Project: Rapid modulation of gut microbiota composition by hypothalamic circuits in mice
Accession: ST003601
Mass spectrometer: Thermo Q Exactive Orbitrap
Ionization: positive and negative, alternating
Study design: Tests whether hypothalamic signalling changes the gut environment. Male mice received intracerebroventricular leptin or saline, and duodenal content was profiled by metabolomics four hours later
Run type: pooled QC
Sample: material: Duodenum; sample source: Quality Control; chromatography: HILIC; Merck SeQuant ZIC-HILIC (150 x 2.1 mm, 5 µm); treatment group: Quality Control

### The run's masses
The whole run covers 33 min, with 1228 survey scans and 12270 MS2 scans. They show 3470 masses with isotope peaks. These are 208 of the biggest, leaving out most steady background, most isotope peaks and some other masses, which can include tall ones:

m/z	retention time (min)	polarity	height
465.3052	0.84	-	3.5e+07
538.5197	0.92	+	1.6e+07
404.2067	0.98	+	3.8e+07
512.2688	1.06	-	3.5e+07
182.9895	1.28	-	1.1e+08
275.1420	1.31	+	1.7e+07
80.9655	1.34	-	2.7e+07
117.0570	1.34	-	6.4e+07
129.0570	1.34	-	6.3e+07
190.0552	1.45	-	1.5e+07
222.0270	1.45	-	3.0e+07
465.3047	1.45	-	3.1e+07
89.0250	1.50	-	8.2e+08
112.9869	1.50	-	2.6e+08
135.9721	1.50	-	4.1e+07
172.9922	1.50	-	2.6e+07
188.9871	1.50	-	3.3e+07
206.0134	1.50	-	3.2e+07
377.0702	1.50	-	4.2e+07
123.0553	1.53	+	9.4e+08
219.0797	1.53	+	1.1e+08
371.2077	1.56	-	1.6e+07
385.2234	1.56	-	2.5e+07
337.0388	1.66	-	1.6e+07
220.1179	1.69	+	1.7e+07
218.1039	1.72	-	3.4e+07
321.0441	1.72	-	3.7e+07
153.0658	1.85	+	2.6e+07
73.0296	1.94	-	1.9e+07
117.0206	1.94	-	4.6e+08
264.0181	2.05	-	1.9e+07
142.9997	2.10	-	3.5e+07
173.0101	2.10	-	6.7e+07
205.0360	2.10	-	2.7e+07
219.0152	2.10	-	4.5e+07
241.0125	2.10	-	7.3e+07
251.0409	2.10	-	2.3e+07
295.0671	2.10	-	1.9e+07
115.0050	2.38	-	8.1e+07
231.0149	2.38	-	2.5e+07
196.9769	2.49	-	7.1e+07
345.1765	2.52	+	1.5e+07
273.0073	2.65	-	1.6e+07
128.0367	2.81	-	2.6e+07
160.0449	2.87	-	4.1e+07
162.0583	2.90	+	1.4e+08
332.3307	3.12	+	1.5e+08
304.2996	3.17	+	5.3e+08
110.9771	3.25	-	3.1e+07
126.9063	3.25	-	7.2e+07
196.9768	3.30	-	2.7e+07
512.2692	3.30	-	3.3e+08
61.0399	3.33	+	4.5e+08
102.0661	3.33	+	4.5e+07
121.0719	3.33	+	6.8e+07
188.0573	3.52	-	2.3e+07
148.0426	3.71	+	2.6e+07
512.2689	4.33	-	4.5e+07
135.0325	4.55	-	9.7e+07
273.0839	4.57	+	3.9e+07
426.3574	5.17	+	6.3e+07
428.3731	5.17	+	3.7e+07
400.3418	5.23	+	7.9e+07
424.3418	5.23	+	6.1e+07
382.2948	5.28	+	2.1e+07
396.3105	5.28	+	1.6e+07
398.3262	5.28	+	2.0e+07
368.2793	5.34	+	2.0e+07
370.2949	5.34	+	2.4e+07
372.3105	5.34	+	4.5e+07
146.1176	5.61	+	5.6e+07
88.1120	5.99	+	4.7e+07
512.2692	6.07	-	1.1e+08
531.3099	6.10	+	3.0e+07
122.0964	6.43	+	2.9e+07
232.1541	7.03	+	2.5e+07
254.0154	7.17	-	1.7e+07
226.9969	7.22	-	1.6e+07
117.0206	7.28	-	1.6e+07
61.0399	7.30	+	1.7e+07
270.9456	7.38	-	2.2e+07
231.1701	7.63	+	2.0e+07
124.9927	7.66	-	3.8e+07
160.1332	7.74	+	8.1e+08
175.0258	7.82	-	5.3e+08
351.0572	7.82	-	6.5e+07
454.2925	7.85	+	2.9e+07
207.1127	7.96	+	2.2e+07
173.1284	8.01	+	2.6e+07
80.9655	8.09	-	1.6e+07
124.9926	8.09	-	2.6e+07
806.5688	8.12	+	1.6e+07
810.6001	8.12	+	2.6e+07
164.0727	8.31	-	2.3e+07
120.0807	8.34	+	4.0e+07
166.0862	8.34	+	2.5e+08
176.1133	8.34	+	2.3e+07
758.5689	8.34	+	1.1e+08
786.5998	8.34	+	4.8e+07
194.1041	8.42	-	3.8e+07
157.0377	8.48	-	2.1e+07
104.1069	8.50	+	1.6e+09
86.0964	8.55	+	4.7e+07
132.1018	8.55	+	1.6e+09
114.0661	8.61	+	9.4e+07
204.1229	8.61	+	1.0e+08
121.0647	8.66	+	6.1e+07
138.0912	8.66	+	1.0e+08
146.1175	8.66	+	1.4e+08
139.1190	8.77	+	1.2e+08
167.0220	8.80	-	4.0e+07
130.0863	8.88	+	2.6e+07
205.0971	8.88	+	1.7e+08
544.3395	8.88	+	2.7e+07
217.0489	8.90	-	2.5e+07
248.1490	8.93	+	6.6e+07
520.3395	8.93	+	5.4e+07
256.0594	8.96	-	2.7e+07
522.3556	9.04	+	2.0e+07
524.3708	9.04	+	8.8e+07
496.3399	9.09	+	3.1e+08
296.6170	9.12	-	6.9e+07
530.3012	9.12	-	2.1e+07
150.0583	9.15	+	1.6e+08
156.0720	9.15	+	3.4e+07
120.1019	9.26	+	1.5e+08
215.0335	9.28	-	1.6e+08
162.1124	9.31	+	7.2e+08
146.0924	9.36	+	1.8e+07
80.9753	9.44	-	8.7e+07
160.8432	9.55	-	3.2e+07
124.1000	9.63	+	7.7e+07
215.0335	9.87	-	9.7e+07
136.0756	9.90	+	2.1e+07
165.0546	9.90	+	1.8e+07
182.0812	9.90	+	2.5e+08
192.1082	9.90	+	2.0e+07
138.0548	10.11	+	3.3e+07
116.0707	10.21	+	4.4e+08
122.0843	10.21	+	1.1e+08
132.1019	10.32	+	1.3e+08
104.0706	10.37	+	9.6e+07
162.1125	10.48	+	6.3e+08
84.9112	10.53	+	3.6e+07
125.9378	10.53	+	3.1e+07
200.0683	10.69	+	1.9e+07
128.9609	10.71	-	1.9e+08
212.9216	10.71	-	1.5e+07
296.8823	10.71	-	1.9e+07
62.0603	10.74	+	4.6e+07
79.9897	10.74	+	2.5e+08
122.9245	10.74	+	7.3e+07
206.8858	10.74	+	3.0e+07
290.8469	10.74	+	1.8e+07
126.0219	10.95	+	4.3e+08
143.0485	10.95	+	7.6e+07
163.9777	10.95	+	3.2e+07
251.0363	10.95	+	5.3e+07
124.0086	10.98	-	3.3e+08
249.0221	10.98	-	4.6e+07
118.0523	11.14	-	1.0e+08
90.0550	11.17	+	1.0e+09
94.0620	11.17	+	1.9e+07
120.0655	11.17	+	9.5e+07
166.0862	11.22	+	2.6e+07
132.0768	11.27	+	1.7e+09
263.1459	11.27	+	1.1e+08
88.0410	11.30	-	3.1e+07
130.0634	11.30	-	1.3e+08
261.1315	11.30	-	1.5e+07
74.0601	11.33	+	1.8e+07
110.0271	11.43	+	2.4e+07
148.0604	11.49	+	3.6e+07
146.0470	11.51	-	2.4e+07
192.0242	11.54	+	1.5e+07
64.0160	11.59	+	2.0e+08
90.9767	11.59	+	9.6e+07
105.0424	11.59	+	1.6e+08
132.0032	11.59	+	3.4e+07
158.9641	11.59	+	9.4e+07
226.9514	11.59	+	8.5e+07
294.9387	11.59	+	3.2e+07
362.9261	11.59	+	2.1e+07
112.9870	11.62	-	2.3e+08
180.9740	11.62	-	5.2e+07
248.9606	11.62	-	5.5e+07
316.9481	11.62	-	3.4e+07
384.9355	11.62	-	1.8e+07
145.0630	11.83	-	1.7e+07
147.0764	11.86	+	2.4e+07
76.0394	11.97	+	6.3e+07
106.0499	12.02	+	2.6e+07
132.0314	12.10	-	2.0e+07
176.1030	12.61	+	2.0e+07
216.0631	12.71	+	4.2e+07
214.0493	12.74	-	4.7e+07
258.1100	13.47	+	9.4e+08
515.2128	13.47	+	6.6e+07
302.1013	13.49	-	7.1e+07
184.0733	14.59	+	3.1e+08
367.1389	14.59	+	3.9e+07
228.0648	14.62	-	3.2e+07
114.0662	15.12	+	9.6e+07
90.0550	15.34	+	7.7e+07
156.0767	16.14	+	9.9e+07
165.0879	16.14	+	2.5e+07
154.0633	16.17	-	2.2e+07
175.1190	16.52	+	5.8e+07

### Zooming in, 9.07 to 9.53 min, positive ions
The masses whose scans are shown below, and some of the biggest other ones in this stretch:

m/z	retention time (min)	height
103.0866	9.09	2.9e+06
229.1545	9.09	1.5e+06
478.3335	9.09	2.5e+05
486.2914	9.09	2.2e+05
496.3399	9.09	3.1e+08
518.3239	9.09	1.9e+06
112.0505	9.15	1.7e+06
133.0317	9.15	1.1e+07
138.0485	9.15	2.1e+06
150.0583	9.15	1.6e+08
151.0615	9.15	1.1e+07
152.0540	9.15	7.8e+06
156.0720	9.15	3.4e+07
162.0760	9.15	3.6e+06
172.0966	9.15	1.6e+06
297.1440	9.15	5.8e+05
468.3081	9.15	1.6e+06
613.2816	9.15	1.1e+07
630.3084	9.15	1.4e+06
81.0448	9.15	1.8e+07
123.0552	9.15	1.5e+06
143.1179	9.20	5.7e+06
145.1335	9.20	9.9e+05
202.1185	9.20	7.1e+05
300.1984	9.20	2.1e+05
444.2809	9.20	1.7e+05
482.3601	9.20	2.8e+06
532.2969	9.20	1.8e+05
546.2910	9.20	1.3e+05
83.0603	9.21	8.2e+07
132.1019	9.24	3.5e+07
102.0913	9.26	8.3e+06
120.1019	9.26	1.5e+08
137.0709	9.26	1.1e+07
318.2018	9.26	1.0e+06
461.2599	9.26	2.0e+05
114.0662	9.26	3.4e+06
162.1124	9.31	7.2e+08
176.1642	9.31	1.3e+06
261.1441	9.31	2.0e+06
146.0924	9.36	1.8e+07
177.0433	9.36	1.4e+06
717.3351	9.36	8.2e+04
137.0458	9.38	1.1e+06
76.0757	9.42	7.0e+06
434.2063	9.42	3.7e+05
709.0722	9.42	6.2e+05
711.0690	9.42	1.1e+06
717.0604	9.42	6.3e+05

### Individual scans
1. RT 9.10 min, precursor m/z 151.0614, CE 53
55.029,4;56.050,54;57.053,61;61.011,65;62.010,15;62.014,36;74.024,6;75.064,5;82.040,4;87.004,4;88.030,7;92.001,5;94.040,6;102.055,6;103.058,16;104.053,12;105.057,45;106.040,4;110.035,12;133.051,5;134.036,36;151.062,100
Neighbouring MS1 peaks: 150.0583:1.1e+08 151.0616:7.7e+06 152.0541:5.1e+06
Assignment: Ion formula C6H7N4O+; adduct and structure open. This scan alone may not settle the call.

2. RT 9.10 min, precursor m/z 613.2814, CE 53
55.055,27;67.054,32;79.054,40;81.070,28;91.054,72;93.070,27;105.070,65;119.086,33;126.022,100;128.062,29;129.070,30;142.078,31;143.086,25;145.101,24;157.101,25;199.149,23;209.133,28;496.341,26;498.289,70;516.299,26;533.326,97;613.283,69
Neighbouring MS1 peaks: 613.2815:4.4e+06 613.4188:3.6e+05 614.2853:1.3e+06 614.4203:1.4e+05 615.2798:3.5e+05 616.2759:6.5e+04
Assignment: Precursor loses SO3 to 533.326. Low-mass fragments fit 157.101 C12H13+, 145.101 C11H13+, 143.086 C11H11+, 129.070 C10H9+, 119.086 C9H11+, 105.070 C8H9+, 93.070 C7H9+, 91.054 C7H7+, 81.070 C6H9+, 79.054 C6H7+, 67.054 C5H7+, 55.055 C4H7+. Commonly read as 91.054 (benzyl or tropylium), though other structures fit. No confident formula. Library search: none.

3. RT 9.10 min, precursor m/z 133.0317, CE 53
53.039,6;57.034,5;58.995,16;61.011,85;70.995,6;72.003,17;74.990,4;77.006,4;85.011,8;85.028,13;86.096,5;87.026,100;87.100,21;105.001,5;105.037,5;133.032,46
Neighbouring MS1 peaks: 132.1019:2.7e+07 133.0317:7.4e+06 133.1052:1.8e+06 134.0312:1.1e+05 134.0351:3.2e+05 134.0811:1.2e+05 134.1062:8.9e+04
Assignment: Ion formula C5H9O2S+; adduct and structure open. (p = 1.00).
Peak formulas, by exact mass: m/z 133.032 precursor; m/z 105.037 C4H9OS+ (CO lost); m/z 105.001 C3H5O2S+ (C2H4 lost); m/z 87.026 C4H7S+ (CH2O2 lost); m/z 85.028 C4H5O2+ (CH4S lost); m/z 85.011 C4H5S+ (CH4O2 lost); m/z 77.006 C2H5OS+ (C3H4O lost); m/z 74.990 C2H3OS+ (C3H6O lost); m/z 70.995 C3H3S+ (C2H6O2 lost); m/z 61.011 C2H5S+ (C3H4O2 lost); m/z 58.995 C2H3S+ (C3H6O2 lost); m/z 57.034 C3H5O+ (C2H4OS lost); m/z 53.039 C4H5+ (CH4O2S lost)

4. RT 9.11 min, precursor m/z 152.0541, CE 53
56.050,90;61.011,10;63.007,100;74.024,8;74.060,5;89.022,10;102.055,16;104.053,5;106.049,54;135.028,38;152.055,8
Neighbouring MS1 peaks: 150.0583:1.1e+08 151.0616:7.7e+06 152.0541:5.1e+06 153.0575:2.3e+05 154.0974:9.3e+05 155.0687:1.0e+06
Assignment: Precursor loses NH3 to 135.028, CH2O2 to 106.049. Low-mass fragments fit 102.055 C4H8NO2+, 74.060 C3H8NO+, 74.024 C2H4NO2+. No confident formula. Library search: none.

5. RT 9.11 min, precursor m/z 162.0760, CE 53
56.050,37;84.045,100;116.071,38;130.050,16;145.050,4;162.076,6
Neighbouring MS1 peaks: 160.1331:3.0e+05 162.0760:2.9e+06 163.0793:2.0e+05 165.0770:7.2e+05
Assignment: C6H11NO4, seen as [M+H]+. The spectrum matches Glutamic acid gamma methyl ester, COC(=O)CCC(N)C(=O)O (MSI level 2).
Peak formulas, by exact mass: m/z 162.076 precursor; m/z 145.050 C6H9O4+ (NH3 lost); m/z 130.050 C5H8NO3+ (CH4O lost); m/z 116.071 C5H10NO2+ (CH2O2 lost); m/z 84.045 C4H6NO+ (C2H6O3 lost); m/z 56.050 C3H6N+

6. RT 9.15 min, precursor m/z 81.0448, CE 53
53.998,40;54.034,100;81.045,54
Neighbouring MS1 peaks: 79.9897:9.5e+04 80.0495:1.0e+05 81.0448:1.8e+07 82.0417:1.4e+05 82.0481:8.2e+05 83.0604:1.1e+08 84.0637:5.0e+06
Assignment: C4H5N2+; most likely C4H4N2 as [M+H]+. No structure assigned. (p = 0.88).
Peak formulas, by exact mass: m/z 81.045 precursor; m/z 54.034 C3H4N+ (HCN lost)
Ranked candidates for C4H4N2 [M+H]+: Pyrimidine, c1cncnc1 (0.29); Pyridazine, c1ccnnc1 (0.07); Pyrazine, c1cnccn1 (0.07); something else (0.57)

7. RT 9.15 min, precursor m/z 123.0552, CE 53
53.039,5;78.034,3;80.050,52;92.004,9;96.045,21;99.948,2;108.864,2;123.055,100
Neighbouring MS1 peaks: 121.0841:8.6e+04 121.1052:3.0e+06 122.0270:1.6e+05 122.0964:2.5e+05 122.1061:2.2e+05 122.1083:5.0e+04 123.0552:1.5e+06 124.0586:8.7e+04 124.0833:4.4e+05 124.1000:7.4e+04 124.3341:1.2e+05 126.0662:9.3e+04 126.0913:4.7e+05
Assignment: Likely Nicotinamide, NC(=O)c1cccnc1 (C6H6N2O, [M+H]+). (p = 0.88). Likely class: Pyridines and derivatives.
Peak formulas, by exact mass: m/z 123.055 precursor; m/z 96.045 C5H6NO+ (HCN lost); m/z 80.050 C5H6N+ (HNCO lost); m/z 78.034 C5H4N+ (CH3NO lost); m/z 53.039 C4H5+ (C2H2N2O lost)
Ranked candidates for C6H6N2O [M+H]+: Nicotinamide, NC(=O)c1cccnc1 (0.88); Isonicotinamide, NC(=O)c1ccncc1 (0.04); something else (0.08)

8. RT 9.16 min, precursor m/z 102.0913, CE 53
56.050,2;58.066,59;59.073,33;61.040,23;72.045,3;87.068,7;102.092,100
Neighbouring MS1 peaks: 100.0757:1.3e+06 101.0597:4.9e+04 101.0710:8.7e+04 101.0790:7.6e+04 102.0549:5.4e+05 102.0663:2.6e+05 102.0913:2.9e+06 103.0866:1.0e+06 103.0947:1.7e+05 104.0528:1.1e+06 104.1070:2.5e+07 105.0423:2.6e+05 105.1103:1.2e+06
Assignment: Ion formula C5H12NO+; adduct and structure open. Possibly formed in the source. (p = 1.00).
Peak formulas, by exact mass: m/z 102.092 precursor; m/z 72.045 C3H6NO+ (C2H6 lost); m/z 58.066 C3H8N+ (C2H4O lost)

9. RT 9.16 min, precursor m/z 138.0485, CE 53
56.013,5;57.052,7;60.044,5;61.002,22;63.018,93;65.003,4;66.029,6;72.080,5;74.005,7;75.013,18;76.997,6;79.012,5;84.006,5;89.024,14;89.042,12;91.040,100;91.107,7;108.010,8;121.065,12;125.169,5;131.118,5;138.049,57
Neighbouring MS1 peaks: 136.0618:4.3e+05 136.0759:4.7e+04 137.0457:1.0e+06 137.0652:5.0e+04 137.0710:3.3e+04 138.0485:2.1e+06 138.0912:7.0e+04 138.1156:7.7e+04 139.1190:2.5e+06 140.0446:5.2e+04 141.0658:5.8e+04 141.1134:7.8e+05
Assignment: Precursor loses C2H5NO2 to 63.018. No confident formula. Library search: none.

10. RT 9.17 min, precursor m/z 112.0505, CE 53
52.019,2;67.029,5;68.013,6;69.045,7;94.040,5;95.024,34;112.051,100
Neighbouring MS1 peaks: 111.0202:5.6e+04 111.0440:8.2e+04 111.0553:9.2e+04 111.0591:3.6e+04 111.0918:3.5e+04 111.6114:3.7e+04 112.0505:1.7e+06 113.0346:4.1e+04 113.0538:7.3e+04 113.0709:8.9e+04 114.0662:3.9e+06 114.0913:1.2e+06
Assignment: C4H5N3O, seen as [M+H]+. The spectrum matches Cytosine, Nc1ccnc(=O)[nH]1 (MSI level 2).
Peak formulas, by exact mass: m/z 112.051 precursor; m/z 95.024 C4H3N2O+ (NH3 lost); m/z 94.040 C4H4N3+ (H2O lost); m/z 69.045 C3H5N2+ (HNCO lost); m/z 68.013 C3H2NO+ (CH4N2 lost); m/z 67.029 C3H3N2+ (CH3NO lost); m/z 52.019 C3H2N+ (CH4N2O lost)

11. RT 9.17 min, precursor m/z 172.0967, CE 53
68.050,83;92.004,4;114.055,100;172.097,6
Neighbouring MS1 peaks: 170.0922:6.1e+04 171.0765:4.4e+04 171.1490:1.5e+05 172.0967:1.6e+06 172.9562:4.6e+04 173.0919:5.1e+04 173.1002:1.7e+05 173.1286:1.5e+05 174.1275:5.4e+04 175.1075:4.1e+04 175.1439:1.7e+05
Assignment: Ion formula C8H14NO3+; adduct and structure open. (p = 0.96).
Peak formulas, by exact mass: m/z 172.097 precursor; m/z 114.055 C5H8NO2+ (C3H6O lost); m/z 68.050 C4H6N+

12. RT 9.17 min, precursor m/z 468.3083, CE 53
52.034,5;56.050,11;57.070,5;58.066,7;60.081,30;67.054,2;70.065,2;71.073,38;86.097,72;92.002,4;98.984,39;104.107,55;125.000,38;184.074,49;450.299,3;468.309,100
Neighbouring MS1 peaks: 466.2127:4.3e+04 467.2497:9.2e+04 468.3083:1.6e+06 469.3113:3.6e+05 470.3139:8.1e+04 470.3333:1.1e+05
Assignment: [M+H]+ of LPC 14:0, C22H46NO7P (rule-based lipid annotation).
Peak formulas, by exact mass: m/z 468.309 precursor; m/z 450.299 C22H45NO6P+ (H2O lost); m/z 184.074 C5H15NO4P+; m/z 125.000 C2H6O4P+; m/z 104.107 C5H14NO+; m/z 98.984 H4O4P+; m/z 86.097 C5H12N+; m/z 60.081 C3H10N+; m/z 58.066 C3H8N+; m/z 57.070 C4H9+; m/z 56.050 C3H6N+

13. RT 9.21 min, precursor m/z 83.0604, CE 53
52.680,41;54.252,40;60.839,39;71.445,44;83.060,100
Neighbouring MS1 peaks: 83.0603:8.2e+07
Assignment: Ion formula C4H7N2+; adduct and structure open. This scan alone may not settle the call. Some main peaks are unassigned, so the spectrum may be mixed.

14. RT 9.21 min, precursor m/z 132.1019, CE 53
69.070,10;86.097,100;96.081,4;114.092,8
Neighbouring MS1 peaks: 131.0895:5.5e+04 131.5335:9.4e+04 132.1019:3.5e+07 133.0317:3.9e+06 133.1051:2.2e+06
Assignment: Tentatively Isoleucine, CCC(C)C(N)C(=O)O or a related isomer (C6H13NO2, [M+H]+). (p = 0.53).
Peak formulas, by exact mass: m/z 114.092 C6H12NO+ (H2O lost); m/z 96.081 C6H10N+ (2 H2O lost); m/z 86.097 C5H12N+ (CH2O2 lost); m/z 69.070 C5H9+ (CH5NO2 lost)
Ranked candidates for C6H13NO2 [M+H]+: Isoleucine, CCC(C)C(N)C(=O)O (0.26); Leucine, CC(C)CC(N)C(=O)O (0.09); Norleucine, CCCCC(N)C(=O)O (0.03); something else (0.62)

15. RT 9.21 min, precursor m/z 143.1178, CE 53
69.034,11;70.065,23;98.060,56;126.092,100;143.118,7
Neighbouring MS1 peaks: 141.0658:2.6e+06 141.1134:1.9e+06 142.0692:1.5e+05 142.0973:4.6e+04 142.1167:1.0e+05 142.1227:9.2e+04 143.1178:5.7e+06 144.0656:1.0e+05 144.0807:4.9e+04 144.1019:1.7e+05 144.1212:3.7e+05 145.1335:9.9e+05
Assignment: Ion formula C7H15N2O+; adduct and structure open. (p = 1.00). Likely class: Pyrrolidines.
Peak formulas, by exact mass: m/z 143.118 precursor; m/z 126.092 C7H12NO+ (NH3 lost); m/z 98.060 C5H8NO+ (C2H7N lost); m/z 70.065 C4H8N+ (C3H7NO lost); m/z 69.034 C4H5O+ (C3H10N2 lost)

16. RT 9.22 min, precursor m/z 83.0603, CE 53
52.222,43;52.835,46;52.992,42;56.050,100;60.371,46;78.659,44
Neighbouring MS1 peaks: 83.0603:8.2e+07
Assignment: Ion formula C4H7N2+; adduct and structure open. This scan alone may not settle the call. Some main peaks are unassigned, so the spectrum may be mixed.

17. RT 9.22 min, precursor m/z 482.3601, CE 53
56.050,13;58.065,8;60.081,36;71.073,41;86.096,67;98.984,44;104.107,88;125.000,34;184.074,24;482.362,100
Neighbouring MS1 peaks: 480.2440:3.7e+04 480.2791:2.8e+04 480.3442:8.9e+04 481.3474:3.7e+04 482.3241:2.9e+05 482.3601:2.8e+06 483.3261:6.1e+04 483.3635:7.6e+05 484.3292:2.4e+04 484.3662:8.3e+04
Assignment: C24H53NO6P+; most likely C24H52NO6P as [M+H]+. No structure assigned. (p = 0.82).
Peak formulas, by exact mass: m/z 482.362 precursor; m/z 184.074 C5H15NO4P+; m/z 125.000 C2H6O4P+; m/z 104.107 C5H14NO+; m/z 98.984 H4O4P+; m/z 86.096 C5H12N+; m/z 60.081 C3H10N+; m/z 58.065 C3H8N+; m/z 56.050 C3H6N+

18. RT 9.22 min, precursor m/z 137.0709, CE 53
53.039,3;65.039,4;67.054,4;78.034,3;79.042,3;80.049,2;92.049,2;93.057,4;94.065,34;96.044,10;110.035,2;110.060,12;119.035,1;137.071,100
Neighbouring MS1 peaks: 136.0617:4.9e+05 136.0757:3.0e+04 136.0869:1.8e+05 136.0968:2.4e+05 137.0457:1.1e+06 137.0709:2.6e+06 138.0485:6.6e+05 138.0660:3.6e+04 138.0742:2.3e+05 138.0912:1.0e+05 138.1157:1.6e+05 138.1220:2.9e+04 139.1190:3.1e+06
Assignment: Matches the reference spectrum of 1-Methylnicotinamide. Formula C7H9N2O, ion [M]+, structure C[n+]1cccc(C(N)=O)c1.
Peak formulas, by exact mass: m/z 137.071 precursor; m/z 110.060 C6H8NO+ (HCN lost); m/z 96.044 C5H6NO+ (C2H3N lost); m/z 94.065 C6H8N+ (HNCO lost); m/z 93.057 C6H7N+•; m/z 92.049 C6H6N+ (CH3NO lost); m/z 80.049 C5H6N+ (C2H3NO lost); m/z 78.034 C5H4N+ (C2H5NO lost); m/z 67.054 C5H7+ (C2H2N2O lost); m/z 65.039 C5H5+ (C2H4N2O lost); m/z 53.039 C4H5+ (C3H4N2O lost)

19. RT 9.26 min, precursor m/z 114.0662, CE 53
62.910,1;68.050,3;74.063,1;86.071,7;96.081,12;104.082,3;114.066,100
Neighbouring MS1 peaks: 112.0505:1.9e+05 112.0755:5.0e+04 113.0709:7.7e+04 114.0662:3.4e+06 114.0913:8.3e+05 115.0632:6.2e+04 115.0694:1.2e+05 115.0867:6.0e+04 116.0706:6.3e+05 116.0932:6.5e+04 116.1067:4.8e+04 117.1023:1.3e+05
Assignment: Ion formula C4H8N3O+; adduct and structure open. This scan alone may not settle the call.

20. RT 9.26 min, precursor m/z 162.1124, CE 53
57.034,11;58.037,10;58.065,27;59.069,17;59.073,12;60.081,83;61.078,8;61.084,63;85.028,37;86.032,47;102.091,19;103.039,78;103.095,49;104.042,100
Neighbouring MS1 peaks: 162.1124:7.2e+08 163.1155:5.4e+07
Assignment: Ion formula C7H16NO3+; adduct and structure open. Some main peaks are unassigned, so the spectrum may be mixed.

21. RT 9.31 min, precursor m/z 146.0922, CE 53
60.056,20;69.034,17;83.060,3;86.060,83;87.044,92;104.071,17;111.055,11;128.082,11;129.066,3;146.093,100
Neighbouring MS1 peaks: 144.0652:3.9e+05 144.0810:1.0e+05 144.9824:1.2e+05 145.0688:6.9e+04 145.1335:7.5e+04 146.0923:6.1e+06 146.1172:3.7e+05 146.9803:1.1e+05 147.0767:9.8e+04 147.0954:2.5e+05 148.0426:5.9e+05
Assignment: Putatively 4-guanidinobutanoic acid (C5H11N3O2, [M+H]+): NC(N)=NCCCC(=O)O.
Peak formulas, by exact mass: m/z 146.093 precursor; m/z 129.066 C5H9N2O2+ (NH3 lost); m/z 128.082 C5H10N3O+ (H2O lost); m/z 111.055 C5H7N2O+ (H2O + NH3 lost); m/z 104.071 C4H10NO2+ (CH2N2 lost); m/z 87.044 C4H7O2+ (*CCCC(=O)O); m/z 86.060 C4H8NO+ (CH4N2O lost); m/z 83.060 C4H7N2+ (CH5NO2 lost); m/z 69.034 C4H5O+ (CH7N3O lost)

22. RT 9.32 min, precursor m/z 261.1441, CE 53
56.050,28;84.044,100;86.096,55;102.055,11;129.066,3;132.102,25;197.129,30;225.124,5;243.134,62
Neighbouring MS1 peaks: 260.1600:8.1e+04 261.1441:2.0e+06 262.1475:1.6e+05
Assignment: C11H21N2O5+; most likely C11H20N2O5 as [M+H]+. No structure assigned. (p = 0.98).
Peak formulas, by exact mass: m/z 243.134 C11H19N2O4+ (H2O lost); m/z 225.124 C11H17N2O3+ (2 H2O lost); m/z 197.129 C10H17N2O2+ (CH2O2 + H2O lost); m/z 132.102 C6H14NO2+; m/z 102.055 C4H8NO2+; m/z 86.096 C5H12N+; m/z 84.044 C4H6NO+; m/z 56.050 C3H6N+
Ranked candidates for C11H20N2O5 [M+H]+: glutamylisoleucine, CCC(C)C(NC(=O)C(N)CCC(=O)O)C(=O)O (0.43); Glu-Leu, CC(C)CC(NC(=O)C(N)CCC(=O)O)C(=O)O (0.03); gamma-Glu-Ile, CCC(C)C(NC(=O)CCC(N)C(=O)O)C(=O)O (0.03); something else (0.51)

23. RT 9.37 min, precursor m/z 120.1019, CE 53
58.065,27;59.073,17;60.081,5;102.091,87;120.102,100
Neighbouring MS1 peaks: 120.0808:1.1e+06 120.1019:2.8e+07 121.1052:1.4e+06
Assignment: Ion formula C5H14NO2+; adduct and structure open. (p = 1.00). Likely class: Organonitrogen compounds.
Peak formulas, by exact mass: m/z 120.102 precursor; m/z 102.091 C5H12NO+ (H2O lost); m/z 60.081 C3H10N+ (C2H4O2 lost); m/z 58.065 C3H8N+ (C2H6O2 lost)
Ranked candidates for C5H13NO2 [M+H]+: 1-hydroxy-2-(trimethylazaniumyl)ethanolate, C[N+](C)(C)CC([O-])O (0.47); something else (0.53)

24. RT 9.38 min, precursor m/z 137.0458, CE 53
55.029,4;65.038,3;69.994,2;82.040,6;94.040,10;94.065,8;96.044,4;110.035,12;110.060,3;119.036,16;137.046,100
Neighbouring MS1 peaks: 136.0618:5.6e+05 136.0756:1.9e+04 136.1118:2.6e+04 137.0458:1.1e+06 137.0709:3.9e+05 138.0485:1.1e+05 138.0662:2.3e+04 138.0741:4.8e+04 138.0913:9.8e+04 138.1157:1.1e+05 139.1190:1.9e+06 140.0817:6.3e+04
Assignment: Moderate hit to Hypoxanthine, O=c1[nH]cnc2[nH]cnc12; C5H4N4O as [M+H]+. The formula is firmer than the structure.
Peak formulas, by exact mass: m/z 137.046 precursor; m/z 119.036 C5H3N4+ (H2O lost); m/z 110.035 C4H4N3O+ (HCN lost); m/z 94.040 C4H4N3+ (HNCO lost); m/z 82.040 C3H4N3+ (C2HNO lost); m/z 55.029 C2H3N2+ (C3H2N2O lost)

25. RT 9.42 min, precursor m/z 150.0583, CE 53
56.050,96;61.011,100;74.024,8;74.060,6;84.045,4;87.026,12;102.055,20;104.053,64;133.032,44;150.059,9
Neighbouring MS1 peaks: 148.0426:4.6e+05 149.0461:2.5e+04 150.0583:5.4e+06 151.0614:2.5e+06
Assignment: Level 2: Methionine | C5H11NO2S | [M+H]+ | CSCCC(N)C(=O)O.
Peak formulas, by exact mass: m/z 150.059 precursor; m/z 133.032 C5H9O2S+ (NH3 lost); m/z 104.053 C4H10NS+ (CH2O2 lost); m/z 102.055 C4H8NO2+ (CH4S lost); m/z 87.026 C4H7S+ (CH5NO2 lost); m/z 84.045 C4H6NO+; m/z 74.060 C3H8NO+ (C2H4OS lost); m/z 74.024 C2H4NO2+ (C3H8S lost); m/z 61.011 C2H5S+ (C3H7NO2 lost); m/z 56.050 C3H6N+ (C2H6O2S lost)

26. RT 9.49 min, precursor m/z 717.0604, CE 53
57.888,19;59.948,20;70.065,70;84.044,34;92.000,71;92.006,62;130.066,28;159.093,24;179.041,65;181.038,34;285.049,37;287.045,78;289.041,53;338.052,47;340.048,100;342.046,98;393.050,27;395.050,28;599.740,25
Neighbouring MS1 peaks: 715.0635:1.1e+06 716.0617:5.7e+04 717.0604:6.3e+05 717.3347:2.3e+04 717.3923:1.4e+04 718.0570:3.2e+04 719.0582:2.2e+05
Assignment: Low-mass fragments fit 84.044 C4H6NO+, 70.065 C4H8N+. Commonly read as 84.044 (glutamate or glutamine fragment), 70.065 (proline immonium), though other structures fit. No confident formula. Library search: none.

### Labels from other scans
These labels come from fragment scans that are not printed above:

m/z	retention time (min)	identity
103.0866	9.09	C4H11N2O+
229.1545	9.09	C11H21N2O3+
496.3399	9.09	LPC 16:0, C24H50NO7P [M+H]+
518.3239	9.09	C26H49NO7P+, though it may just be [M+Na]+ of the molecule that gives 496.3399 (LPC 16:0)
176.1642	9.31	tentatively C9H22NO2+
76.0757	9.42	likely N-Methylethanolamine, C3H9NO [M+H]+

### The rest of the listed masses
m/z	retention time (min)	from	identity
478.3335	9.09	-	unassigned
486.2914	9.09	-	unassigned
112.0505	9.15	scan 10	putatively Cytosine, C4H5N3O [M+H]+
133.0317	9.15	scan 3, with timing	probably [M+H-NH3]+ of the molecule that gives 150.0583 (putatively Methionine)
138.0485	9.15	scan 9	unassigned
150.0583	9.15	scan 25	putatively Methionine, C5H11NO2S [M+H]+
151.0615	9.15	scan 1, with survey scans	probably an isotope peak of 150.0583, and not the ion that its scan alone suggests
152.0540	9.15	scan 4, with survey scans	probably an isotope peak of 150.0583
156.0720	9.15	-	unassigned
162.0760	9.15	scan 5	putatively Glutamic acid gamma methyl ester, C6H11NO4 [M+H]+
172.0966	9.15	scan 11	C8H14NO3+
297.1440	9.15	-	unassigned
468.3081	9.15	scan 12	LPC 14:0, C22H46NO7P [M+H]+
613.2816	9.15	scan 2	unassigned
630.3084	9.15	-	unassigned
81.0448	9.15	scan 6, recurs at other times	probably C4H4N2 [M+H]+ (perhaps background, or a peak's tail)
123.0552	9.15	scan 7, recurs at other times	likely Nicotinamide, C6H6N2O [M+H]+ (perhaps background, or a peak's tail)
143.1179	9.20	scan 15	C7H15N2O+
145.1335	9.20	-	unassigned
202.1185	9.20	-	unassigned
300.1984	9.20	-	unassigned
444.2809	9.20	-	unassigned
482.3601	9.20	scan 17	probably C24H52NO6P [M+H]+
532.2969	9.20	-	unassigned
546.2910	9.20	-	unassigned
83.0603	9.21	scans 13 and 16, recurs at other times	probably C4H7N2+ (the spectrum may be mixed) (perhaps background, or a peak's tail)
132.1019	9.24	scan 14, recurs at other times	tentatively Isoleucine or an isomer, C6H13NO2 [M+H]+ (perhaps background, or a peak's tail)
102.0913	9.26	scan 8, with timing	C5H12NO+, probably an in-source fragment of the molecule that gives 120.1019 (C5H14NO2+)
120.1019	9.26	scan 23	C5H14NO2+
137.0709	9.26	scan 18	putatively 1-Methylnicotinamide, C7H9N2O [M]+
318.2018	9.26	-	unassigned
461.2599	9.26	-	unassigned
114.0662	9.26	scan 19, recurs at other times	probably C4H8N3O+ (perhaps background, or a peak's tail)
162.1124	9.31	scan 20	probably C7H16NO3+ (the spectrum may be mixed)
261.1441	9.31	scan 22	probably C11H20N2O5 [M+H]+
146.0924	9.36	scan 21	putatively 4-guanidinobutanoic acid, C5H11N3O2 [M+H]+
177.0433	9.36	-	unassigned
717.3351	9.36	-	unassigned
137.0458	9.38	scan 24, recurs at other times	tentatively Hypoxanthine or an isomer, C5H4N4O [M+H]+ (perhaps background, or a peak's tail)
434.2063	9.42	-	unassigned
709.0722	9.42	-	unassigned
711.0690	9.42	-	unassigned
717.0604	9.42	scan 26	unassigned

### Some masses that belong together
- At 9.15 min, 2 masses probably come from one molecule, putatively Methionine (C5H11NO2S): 150.0583 [M+H]+ and 133.0317 [M+H-NH3]+.